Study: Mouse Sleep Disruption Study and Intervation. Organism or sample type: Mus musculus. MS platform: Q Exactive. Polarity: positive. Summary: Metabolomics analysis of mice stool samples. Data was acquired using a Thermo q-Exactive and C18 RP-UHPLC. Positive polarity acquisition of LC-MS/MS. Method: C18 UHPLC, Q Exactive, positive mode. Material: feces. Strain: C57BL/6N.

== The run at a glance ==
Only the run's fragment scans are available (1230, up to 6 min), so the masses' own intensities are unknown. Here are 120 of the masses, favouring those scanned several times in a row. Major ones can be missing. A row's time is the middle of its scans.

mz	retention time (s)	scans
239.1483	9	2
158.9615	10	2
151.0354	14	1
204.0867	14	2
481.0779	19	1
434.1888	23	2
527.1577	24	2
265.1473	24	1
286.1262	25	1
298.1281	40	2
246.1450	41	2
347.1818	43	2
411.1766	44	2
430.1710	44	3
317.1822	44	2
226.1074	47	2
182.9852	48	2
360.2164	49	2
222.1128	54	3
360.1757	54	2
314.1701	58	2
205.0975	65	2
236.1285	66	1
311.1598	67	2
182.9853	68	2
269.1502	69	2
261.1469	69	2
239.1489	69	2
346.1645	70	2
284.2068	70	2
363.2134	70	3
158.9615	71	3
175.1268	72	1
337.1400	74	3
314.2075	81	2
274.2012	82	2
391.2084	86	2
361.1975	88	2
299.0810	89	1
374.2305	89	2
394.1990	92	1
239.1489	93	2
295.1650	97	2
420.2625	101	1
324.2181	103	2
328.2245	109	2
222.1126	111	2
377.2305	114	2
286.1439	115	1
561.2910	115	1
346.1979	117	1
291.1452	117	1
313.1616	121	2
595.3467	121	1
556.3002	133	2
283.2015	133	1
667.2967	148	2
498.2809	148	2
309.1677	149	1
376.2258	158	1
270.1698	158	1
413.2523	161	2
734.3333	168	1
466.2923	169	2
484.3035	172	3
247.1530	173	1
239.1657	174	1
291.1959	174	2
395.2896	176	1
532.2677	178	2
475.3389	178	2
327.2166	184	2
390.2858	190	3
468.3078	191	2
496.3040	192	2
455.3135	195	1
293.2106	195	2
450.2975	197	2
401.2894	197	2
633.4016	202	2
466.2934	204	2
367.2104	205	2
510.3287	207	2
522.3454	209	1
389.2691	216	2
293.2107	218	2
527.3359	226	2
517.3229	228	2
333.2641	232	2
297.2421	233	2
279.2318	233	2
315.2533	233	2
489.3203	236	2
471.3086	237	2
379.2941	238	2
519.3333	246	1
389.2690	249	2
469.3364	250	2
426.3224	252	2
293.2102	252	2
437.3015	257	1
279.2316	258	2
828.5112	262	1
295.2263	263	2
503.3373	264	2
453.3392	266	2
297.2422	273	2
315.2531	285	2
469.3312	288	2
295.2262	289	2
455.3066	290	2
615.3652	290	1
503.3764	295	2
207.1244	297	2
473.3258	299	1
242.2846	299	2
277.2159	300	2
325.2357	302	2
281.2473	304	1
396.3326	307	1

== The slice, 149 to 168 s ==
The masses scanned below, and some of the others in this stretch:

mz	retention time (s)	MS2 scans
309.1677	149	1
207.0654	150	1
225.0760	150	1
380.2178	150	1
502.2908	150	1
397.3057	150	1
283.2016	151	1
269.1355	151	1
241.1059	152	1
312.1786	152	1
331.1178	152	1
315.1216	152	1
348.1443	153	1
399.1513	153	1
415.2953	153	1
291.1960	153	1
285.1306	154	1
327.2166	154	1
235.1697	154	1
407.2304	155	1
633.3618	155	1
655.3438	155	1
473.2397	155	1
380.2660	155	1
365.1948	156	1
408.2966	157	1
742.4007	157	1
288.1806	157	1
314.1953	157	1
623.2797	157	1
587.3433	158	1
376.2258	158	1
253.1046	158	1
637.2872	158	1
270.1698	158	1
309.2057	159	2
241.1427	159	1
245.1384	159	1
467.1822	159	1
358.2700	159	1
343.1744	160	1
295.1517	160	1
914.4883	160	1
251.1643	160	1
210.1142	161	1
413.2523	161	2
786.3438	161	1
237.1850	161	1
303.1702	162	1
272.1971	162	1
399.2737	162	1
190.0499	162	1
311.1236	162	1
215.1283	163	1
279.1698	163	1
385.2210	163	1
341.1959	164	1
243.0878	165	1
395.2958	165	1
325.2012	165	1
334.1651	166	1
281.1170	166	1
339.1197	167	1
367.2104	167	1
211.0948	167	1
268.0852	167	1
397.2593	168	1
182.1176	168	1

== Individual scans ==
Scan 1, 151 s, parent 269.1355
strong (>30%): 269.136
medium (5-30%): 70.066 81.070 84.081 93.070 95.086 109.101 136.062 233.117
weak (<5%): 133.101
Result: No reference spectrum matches. No confident formula. By mass alone: 133.101 C10H13+, 109.101 C8H13+, 95.086 C7H11+, 93.070 C7H9+, 84.081 C5H10N+, 81.070 C6H9+, 70.066 C4H8N+. Often a marker: 84.081 (lysine or pipecolate immonium), 70.066 (proline immonium); isomers are possible.

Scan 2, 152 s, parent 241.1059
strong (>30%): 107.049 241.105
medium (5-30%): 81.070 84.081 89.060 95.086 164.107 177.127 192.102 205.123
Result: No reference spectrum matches. No confident formula. By mass alone: 95.086 C7H11+, 89.060 C4H9O2+, 84.081 C5H10N+, 81.070 C6H9+. Often a marker: 89.060 (polyethylene glycol unit), 84.081 (lysine or pipecolate immonium); isomers are possible.

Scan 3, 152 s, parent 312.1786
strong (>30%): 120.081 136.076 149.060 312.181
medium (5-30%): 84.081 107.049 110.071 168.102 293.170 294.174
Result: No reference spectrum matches. No confident formula. By mass alone: 120.081 C8H10N+, 84.081 C5H10N+. Often a marker: 120.081 (phenylalanine immonium), 84.081 (lysine or pipecolate immonium); isomers are possible.

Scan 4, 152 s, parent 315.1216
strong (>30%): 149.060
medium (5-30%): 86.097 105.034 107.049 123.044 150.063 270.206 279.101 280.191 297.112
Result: Likely formula C18H18O5 ([M+H]+, ion C18H19O5+). Estimated probability 0.96. Class: Furanoid lignans.
Possible structures for C18H18O5 [M+H]+ (probability): 4-Hydroxyenterolactone, O=C1OCC(Cc2cccc(O)c2)C1Cc1ccc(O)c(O)c1 0.23 | 4'-Hydroxyenterolactone, O=C1OCC(Cc2ccc(O)c(O)c2)C1Cc1cccc(O)c1 0.20 | 5-Hydroxyenterolactone, O=C1OCC(Cc2cccc(O)c2)C1Cc1cc(O)cc(O)c1 0.06 | 2'-Hydroxyenterolactone, O=C1OCC(Cc2cccc(O)c2O)C1Cc1cccc(O)c1 0.05 | something else 0.46
Annotated peaks: 105.034 C7H5O+ | 107.049 C7H7O+ | 123.044 C7H7O2+ loss of C11H12O3 | 149.060 C9H9O2+ loss of C9H10O3 | 279.101 C18H15O3+ loss of 2 H2O | 297.112 C18H17O4+ loss of H2O

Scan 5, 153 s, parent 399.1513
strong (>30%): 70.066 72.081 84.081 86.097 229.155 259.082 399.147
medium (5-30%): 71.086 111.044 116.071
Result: Tentative composition C19H24N2NaO6+. This ion alone may not settle the call. Estimated probability 0.63.
Annotated peaks: 70.066 C4H8N+ | 71.086 C5H11+ | 72.081 C4H10N+ | 84.081 C5H10N+ | 86.097 C5H12N+ | 111.044 C6H7O2+ | 116.071 C5H10NO2+ | 259.082 C12H14NNaO4+•

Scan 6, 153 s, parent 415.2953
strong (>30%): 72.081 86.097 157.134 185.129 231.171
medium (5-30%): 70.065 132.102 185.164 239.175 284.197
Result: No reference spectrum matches. Ranked ion formulas (unconfirmed): C25H39N2O3+ 0.53. If right, neutral C25H38N2O3, [M+H]+. If C25H39N2O3+: fragment formulas: 239.175 C13H23N2O2+, 231.171 C11H23N2O3+, 185.164 C10H21N2O+, 185.129 C9H17N2O2+, 157.134 C8H17N2O+, 132.102 C6H14NO2+, 86.097 C5H12N+, 72.081 C4H10N+, 70.065 C4H8N+.

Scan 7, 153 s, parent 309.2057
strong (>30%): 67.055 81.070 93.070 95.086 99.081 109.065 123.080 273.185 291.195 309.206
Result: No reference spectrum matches. No confident formula. Mass differences fit H2O to 291.195, 2 H2O to 273.185. By mass alone: 95.086 C7H11+, 93.070 C7H9+, 81.070 C6H9+, 67.055 C5H7+.

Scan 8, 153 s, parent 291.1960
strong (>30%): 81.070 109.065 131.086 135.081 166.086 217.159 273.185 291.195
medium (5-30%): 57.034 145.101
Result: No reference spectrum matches. No confident formula. Mass differences fit H2O to 273.185. By mass alone: 145.101 C11H13+, 131.086 C10H11+, 81.070 C6H9+, 57.034 C3H5O+.

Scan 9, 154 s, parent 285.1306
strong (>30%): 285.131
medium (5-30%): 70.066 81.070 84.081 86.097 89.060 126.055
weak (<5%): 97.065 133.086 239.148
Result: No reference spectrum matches. No confident formula. By mass alone: 89.060 C4H9O2+, 86.097 C5H12N+, 84.081 C5H10N+, 81.070 C6H9+, 70.066 C4H8N+. Often a marker: 89.060 (polyethylene glycol unit), 86.097 (leucine or isoleucine immonium), 84.081 (lysine or pipecolate immonium); isomers are possible.

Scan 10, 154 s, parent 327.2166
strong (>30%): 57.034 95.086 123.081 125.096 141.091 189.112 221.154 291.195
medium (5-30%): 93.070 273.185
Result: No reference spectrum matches. No confident formula. Mass differences fit 2 H2O to 291.195, 3 H2O to 273.185. By mass alone: 95.086 C7H11+, 93.070 C7H9+, 57.034 C3H5O+.

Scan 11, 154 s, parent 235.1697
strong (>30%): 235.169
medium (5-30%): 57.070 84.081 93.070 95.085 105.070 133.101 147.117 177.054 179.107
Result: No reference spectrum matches. No confident formula. Mass differences fit C4H8 to 179.107. By mass alone: 147.117 C11H15+, 133.101 C10H13+, 105.070 C8H9+, 95.085 C7H11+, 93.070 C7H9+, 84.081 C5H10N+, 57.070 C4H9+. Often a marker: 84.081 (lysine or pipecolate immonium); isomers are possible.

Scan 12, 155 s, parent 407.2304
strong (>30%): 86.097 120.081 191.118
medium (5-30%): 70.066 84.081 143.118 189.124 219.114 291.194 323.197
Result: Likely formula C20H30N4O5 ([M+H]+, ion C20H31N4O5+). Estimated probability 0.96. Class: Polypeptides.
Possible structures for C20H30N4O5 [M+H]+ (probability): CCC(C)C(NC(=O)CNC(=O)C(Cc1ccccc1)NC(=O)C(C)N)C(=O)O (in silico) 0.10 | CC(C)CC(NC(=O)CNC(=O)C(Cc1ccccc1)NC(=O)C(C)N)C(=O)O (in silico) 0.03 | something else 0.87
Annotated peaks: 70.066 C4H8N+ | 84.081 C5H10N+ | 86.097 C5H12N+ | 120.081 C8H10N+ | 143.118 C7H15N2O+ | 189.124 C8H17N2O3+ | 191.118 C11H15N2O+ | 219.114 C12H15N2O2+ loss of C8H16N2O3 | 323.197 C17H27N2O4+ loss of C3H4N2O

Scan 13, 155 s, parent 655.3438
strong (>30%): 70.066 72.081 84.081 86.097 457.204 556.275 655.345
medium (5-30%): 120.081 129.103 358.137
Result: Tentative composition C31H48N6NaO8+. Estimated probability 0.68.
Annotated peaks: 70.066 C4H8N+ | 72.081 C4H10N+ | 84.081 C5H10N+ | 86.097 C5H12N+ | 120.081 C8H10N+ | 129.103 C6H13N2O+ | 655.345 C31H48N6NaO8+ precursor

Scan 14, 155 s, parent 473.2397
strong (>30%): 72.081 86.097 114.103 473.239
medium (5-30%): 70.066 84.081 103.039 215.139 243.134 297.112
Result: Likely formula C24H32N4O6 ([M+H]+, ion C24H33N4O6+). This scan alone may not settle the call. Estimated probability 0.84.
Annotated peaks: 70.066 C4H8N+ | 72.081 C4H10N+ | 84.081 C5H10N+ | 86.097 C5H12N+ | 103.039 C4H7O3+ | 114.103 C5H12N3+ | 215.139 C10H19N2O3+ | 243.134 C11H19N2O4+ | 297.112 C18H17O4+ loss of C6H16N4O2 | 473.239 C24H33N4O6+ precursor

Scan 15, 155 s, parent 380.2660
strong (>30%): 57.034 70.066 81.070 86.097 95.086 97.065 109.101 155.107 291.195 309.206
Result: Tentative composition C18H38NO7+. Estimated probability 0.78.
Annotated peaks: 57.034 C3H5O+ | 81.070 C6H9+ | 95.086 C7H11+ | 97.065 C6H9O+ | 109.101 C8H13+ | 155.107 C9H15O2+ | 291.195 C18H27O3+ | 309.206 C18H29O4+

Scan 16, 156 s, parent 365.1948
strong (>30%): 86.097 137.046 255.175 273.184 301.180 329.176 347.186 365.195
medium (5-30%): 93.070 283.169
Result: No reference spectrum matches. No confident formula. Mass differences fit H2O to 347.186, CH2O2 + H2O to 301.180. By mass alone: 93.070 C7H9+, 86.097 C5H12N+. Often a marker: 86.097 (leucine or isoleucine immonium); isomers are possible.

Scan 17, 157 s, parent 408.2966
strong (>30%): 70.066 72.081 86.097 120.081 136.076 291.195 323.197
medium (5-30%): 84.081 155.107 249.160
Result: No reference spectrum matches. No confident formula. By mass alone: 120.081 C8H10N+, 86.097 C5H12N+, 84.081 C5H10N+, 72.081 C4H10N+, 70.066 C4H8N+. Often a marker: 120.081 (phenylalanine immonium), 86.097 (leucine or isoleucine immonium), 84.081 (lysine or pipecolate immonium); isomers are possible.

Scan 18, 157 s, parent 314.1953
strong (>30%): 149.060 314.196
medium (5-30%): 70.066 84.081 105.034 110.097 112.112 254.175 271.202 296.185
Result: Tentative composition C16H28NO5+. This spectrum alone may not be enough to confirm it. Estimated probability 0.58.
Annotated peaks: 105.034 C7H5O+ | 149.060 C9H9O2+ | 254.175 C14H24NO3+ loss of C2H4O2 | 296.185 C16H26NO4+ loss of H2O | 314.196 C16H28NO5+ precursor

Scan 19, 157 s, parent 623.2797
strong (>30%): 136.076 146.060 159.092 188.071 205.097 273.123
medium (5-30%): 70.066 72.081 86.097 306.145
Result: Tentative composition C31H39N6O8+. Estimated probability 0.76.
Annotated peaks: 70.066 C4H8N+ | 72.081 C4H10N+ | 86.097 C5H12N+ | 136.076 C8H10NO+ | 146.060 C9H8NO+ | 159.092 C10H11N2+ | 188.071 C11H10NO2+ | 205.097 C11H13N2O2+ | 273.123 C15H17N2O3+ | 306.145 C15H20N3O4+

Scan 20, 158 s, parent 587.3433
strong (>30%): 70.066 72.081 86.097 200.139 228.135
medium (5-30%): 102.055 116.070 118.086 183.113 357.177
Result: Tentative composition C26H47N6O9+. Estimated probability 0.61.
Annotated peaks: 70.066 C4H8N+ | 72.081 C4H10N+ | 86.097 C5H12N+ | 102.055 C4H8NO2+ | 116.070 C5H10NO2+ | 118.086 C5H12NO2+ | 183.113 C9H15N2O2+ | 200.139 C9H18N3O2+ | 228.135 C10H18N3O3+ | 357.177 C15H25N4O6+

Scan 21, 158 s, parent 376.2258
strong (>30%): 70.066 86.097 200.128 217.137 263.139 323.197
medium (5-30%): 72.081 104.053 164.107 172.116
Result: Likely formula C20H29N3O4 ([M+H]+, ion C20H30N3O4+). Estimated probability 0.71.
Annotated peaks: 70.066 C4H8N+ | 72.081 C4H10N+ | 86.097 C5H12N+ | 164.107 C10H14NO+ | 200.128 C10H18NO3+ loss of C10H12N2O | 263.139 C14H19N2O3+ loss of C6H11NO | 323.197 C17H27N2O4+ loss of C3H3N

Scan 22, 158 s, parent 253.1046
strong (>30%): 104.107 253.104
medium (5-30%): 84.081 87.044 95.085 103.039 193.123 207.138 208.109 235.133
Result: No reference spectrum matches. No confident formula. By mass alone: 104.107 C5H14NO+, 103.039 C4H7O3+, 95.085 C7H11+, 87.044 C4H7O2+, 84.081 C5H10N+. Often a marker: 104.107 (choline); isomers are possible.

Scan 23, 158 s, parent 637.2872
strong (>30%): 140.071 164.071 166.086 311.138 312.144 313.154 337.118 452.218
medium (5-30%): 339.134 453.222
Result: Tentative composition C33H41N4O9+. Estimated probability 0.74.
Annotated peaks: 140.071 C7H10NO2+ | 164.071 C9H10NO2+ | 166.086 C9H12NO2+ | 311.138 C18H19N2O3+ | 313.154 C18H21N2O3+ | 337.118 C19H17N2O4+ | 339.134 C19H19N2O4+ | 452.218 C25H30N3O5+ loss of C8H11NO4

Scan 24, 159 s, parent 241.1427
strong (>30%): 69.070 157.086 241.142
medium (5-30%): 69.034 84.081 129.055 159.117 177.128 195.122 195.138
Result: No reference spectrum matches. No confident formula. Mass differences fit CH2O2 to 195.138, CH2O2 + H2O to 177.128. By mass alone: 84.081 C5H10N+, 69.070 C5H9+, 69.034 C4H5O+. Often a marker: 84.081 (lysine or pipecolate immonium); isomers are possible.

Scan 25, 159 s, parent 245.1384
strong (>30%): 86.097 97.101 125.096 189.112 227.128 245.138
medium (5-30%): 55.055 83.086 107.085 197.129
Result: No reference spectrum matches. No confident formula. Mass differences fit H2O to 227.128, C6H10O5 to 83.086. By mass alone: 107.085 C8H11+, 97.101 C7H13+, 86.097 C5H12N+, 83.086 C6H11+, 55.055 C4H7+. Often a marker: 86.097 (leucine or isoleucine immonium); isomers are possible.

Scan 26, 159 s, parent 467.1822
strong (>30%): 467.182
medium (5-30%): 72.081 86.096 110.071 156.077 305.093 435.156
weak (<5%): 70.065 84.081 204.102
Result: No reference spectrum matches. Ranked ion formulas (unconfirmed): C26H23N6O3+ 0.12. Mass differences fit CH4O to 435.156. By mass alone: 156.077 C6H10N3O2+, 86.096 C5H12N+, 84.081 C5H10N+, 72.081 C4H10N+, 70.065 C4H8N+. Often a marker: 84.081 (lysine or pipecolate immonium), 70.065 (proline immonium); isomers are possible.

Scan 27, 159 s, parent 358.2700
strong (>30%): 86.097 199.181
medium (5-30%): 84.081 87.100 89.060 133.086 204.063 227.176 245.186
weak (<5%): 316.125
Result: [M+H]+ of C18H35N3O4; a weak lead is Leu-Leu-Ile, CCC(C)C(NC(=O)C(CC(C)C)NC(=O)C(N)CC(C)C)C(=O)O or something close to it. Estimated probability 0.51.
Annotated peaks: 84.081 C5H10N+ | 86.097 C5H12N+ | 199.181 C11H23N2O+ loss of C7H13NO3 | 227.176 C12H23N2O2+ loss of C6H13NO2 | 245.186 C12H25N2O3+ loss of C6H11NO

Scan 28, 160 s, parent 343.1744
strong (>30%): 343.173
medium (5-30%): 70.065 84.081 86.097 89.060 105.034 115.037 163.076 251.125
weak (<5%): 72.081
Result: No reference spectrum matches. No confident formula. By mass alone: 89.060 C4H9O2+, 86.097 C5H12N+, 84.081 C5H10N+, 72.081 C4H10N+, 70.065 C4H8N+. Often a marker: 89.060 (polyethylene glycol unit), 86.097 (leucine or isoleucine immonium), 84.081 (lysine or pipecolate immonium); isomers are possible.

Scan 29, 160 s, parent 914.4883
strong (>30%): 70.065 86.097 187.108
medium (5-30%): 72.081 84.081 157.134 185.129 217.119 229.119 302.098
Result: Tentative composition C40H68N9O15+. This scan alone may not settle the call. Estimated probability 0.74.
Annotated peaks: 70.065 C4H8N+ | 72.081 C4H10N+ | 84.081 C5H10N+ | 86.097 C5H12N+ | 157.134 C8H17N2O+ | 185.129 C9H17N2O2+ | 187.108 C8H15N2O3+

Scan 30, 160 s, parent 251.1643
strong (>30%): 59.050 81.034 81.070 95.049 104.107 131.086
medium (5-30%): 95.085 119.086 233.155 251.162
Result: The ion is C15H23O3+. Estimated probability 1.00.
Possible structures for C15H22O3 [M+H]+ (probability): 11-(furan-2-yl)undec-9-enoic acid, O=C(O)CCCCCCCC=CCc1ccco1 0.18 | something else 0.82
Annotated peaks: 59.050 C3H7O+ loss of C12H16O2 | 81.034 C5H5O+ loss of C10H18O2 | 81.070 C6H9+ loss of C9H14O3 | 95.049 C6H7O+ loss of C9H16O2 | 95.085 C7H11+ loss of C8H12O3 | 119.086 C9H11+ loss of C6H12O3 | 131.086 C10H11+ loss of C5H12O3 | 233.155 C15H21O2+ loss of H2O | 251.162 C15H23O3+ precursor

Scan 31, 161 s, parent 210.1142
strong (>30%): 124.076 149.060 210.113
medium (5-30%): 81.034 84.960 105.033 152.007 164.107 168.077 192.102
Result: Tentative composition C11H16NO3+. Estimated probability 0.61.
Annotated peaks: 81.034 C5H5O+ loss of C6H11NO2 | 105.033 C7H5O+ loss of C4H11NO2 | 124.076 C7H10NO+ loss of C4H6O2 | 149.060 C9H9O2+ loss of C2H7NO | 164.107 C10H14NO+ loss of CH2O2 | 168.077 C9H12O3+• | 192.102 C11H14NO2+ loss of H2O | 210.113 C11H16NO3+ precursor

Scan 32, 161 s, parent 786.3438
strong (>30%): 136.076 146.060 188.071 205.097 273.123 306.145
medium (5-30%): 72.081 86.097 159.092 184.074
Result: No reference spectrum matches. No confident formula. By mass alone: 159.092 C10H11N2+, 86.097 C5H12N+, 72.081 C4H10N+. Often a marker: 159.092 (tryptophan immonium); isomers are possible.

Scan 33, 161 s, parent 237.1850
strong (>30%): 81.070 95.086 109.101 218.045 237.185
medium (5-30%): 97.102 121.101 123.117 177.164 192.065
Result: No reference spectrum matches. No confident formula. Mass differences fit C2H4O2 to 177.164. By mass alone: 123.117 C9H15+, 121.101 C9H13+, 109.101 C8H13+, 97.102 C7H13+, 95.086 C7H11+, 81.070 C6H9+.

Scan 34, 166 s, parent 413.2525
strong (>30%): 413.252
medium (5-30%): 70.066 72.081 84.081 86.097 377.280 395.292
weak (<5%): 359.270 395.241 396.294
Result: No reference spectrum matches. No confident formula. Mass differences fit H2O to 395.241. By mass alone: 86.097 C5H12N+, 84.081 C5H10N+, 72.081 C4H10N+, 70.066 C4H8N+. Often a marker: 86.097 (leucine or isoleucine immonium), 84.081 (lysine or pipecolate immonium), 70.066 (proline immonium); isomers are possible.

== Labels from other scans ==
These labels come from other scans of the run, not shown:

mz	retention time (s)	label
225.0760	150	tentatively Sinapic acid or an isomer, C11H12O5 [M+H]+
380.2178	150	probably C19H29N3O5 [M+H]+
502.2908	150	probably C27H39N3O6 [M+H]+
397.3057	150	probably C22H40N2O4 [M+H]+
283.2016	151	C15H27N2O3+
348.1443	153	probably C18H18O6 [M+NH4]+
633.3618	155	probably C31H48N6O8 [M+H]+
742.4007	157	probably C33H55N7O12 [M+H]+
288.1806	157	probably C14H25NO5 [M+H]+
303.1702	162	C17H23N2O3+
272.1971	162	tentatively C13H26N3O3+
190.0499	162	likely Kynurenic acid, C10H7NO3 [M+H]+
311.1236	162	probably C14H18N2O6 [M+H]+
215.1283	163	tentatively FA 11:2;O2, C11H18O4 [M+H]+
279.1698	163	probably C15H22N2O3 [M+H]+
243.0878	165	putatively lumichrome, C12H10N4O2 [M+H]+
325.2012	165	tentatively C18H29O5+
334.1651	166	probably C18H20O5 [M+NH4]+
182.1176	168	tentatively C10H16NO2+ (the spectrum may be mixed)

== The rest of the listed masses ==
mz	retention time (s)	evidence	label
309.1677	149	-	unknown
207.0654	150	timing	probably [M+H-H2O]+ of the molecule that gives 225.0760 (tentatively Sinapic acid or an isomer)
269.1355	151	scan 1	unknown
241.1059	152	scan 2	unknown
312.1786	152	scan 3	unknown
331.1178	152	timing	probably [M+H]+ of the molecule that gives 348.1443 (C18H18O6)
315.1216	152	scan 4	probably C18H18O5 [M+H]+
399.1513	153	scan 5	tentatively C19H24N2NaO6+
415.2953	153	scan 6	unknown
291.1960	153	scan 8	unknown
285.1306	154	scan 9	unknown
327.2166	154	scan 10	unknown
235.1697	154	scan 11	unknown
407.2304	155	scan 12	probably C20H30N4O5 [M+H]+
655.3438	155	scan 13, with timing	probably [M+Na]+ of the molecule that gives 633.3618 (C31H48N6O8)
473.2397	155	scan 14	probably C24H32N4O6 [M+H]+
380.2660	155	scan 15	tentatively C18H38NO7+
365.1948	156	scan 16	unknown
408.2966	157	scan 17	unknown
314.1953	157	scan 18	tentatively C16H28NO5+
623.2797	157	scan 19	tentatively C31H39N6O8+
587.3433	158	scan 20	tentatively C26H47N6O9+
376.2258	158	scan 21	probably C20H29N3O4 [M+H]+
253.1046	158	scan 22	unknown
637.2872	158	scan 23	tentatively C33H41N4O9+
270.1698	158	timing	probably [M+H-H2O]+ of the molecule that gives 288.1806 (C14H25NO5)
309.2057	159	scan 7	unknown
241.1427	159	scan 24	unknown
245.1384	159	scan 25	unknown
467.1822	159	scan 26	unknown
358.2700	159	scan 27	tentatively Leu-Leu-Ile or an isomer, C18H35N3O4 [M+H]+
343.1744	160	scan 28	unknown
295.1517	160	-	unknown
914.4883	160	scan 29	tentatively C40H68N9O15+
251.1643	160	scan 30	C15H23O3+
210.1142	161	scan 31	tentatively C11H16NO3+
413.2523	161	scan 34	unknown
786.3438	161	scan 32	unknown
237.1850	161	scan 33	unknown
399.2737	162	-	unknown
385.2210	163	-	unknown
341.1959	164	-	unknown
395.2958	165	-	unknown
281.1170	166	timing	probably [M+H-2H2O]+ of the molecule that gives 334.1651 (C18H20O5)
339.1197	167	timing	probably [M+Na]+ of the molecule that gives 334.1651 (C18H20O5)
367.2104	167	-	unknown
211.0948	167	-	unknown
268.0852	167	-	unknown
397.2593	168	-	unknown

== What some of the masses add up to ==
- At 150 s, 2 masses probably come from one molecule, tentatively Sinapic acid or an isomer (C11H12O5): 225.0760 [M+H]+ and 207.0654 [M+H-H2O]+.
- At 153 s, 2 masses probably come from one molecule, C18H18O6: 348.1443 [M+NH4]+ and 331.1178 [M+H]+.
- At 155 s, 2 masses probably come from one molecule, C31H48N6O8: 633.3618 [M+H]+ and 655.3438 [M+Na]+.
- At 157 s, 2 masses probably come from one molecule, C14H25NO5: 288.1806 [M+H]+ and 270.1698 [M+H-H2O]+.
- At 166 s, 3 masses probably come from one molecule, C18H20O5: 334.1651 [M+NH4]+, 339.1197 [M+Na]+ and 281.1170 [M+H-2H2O]+.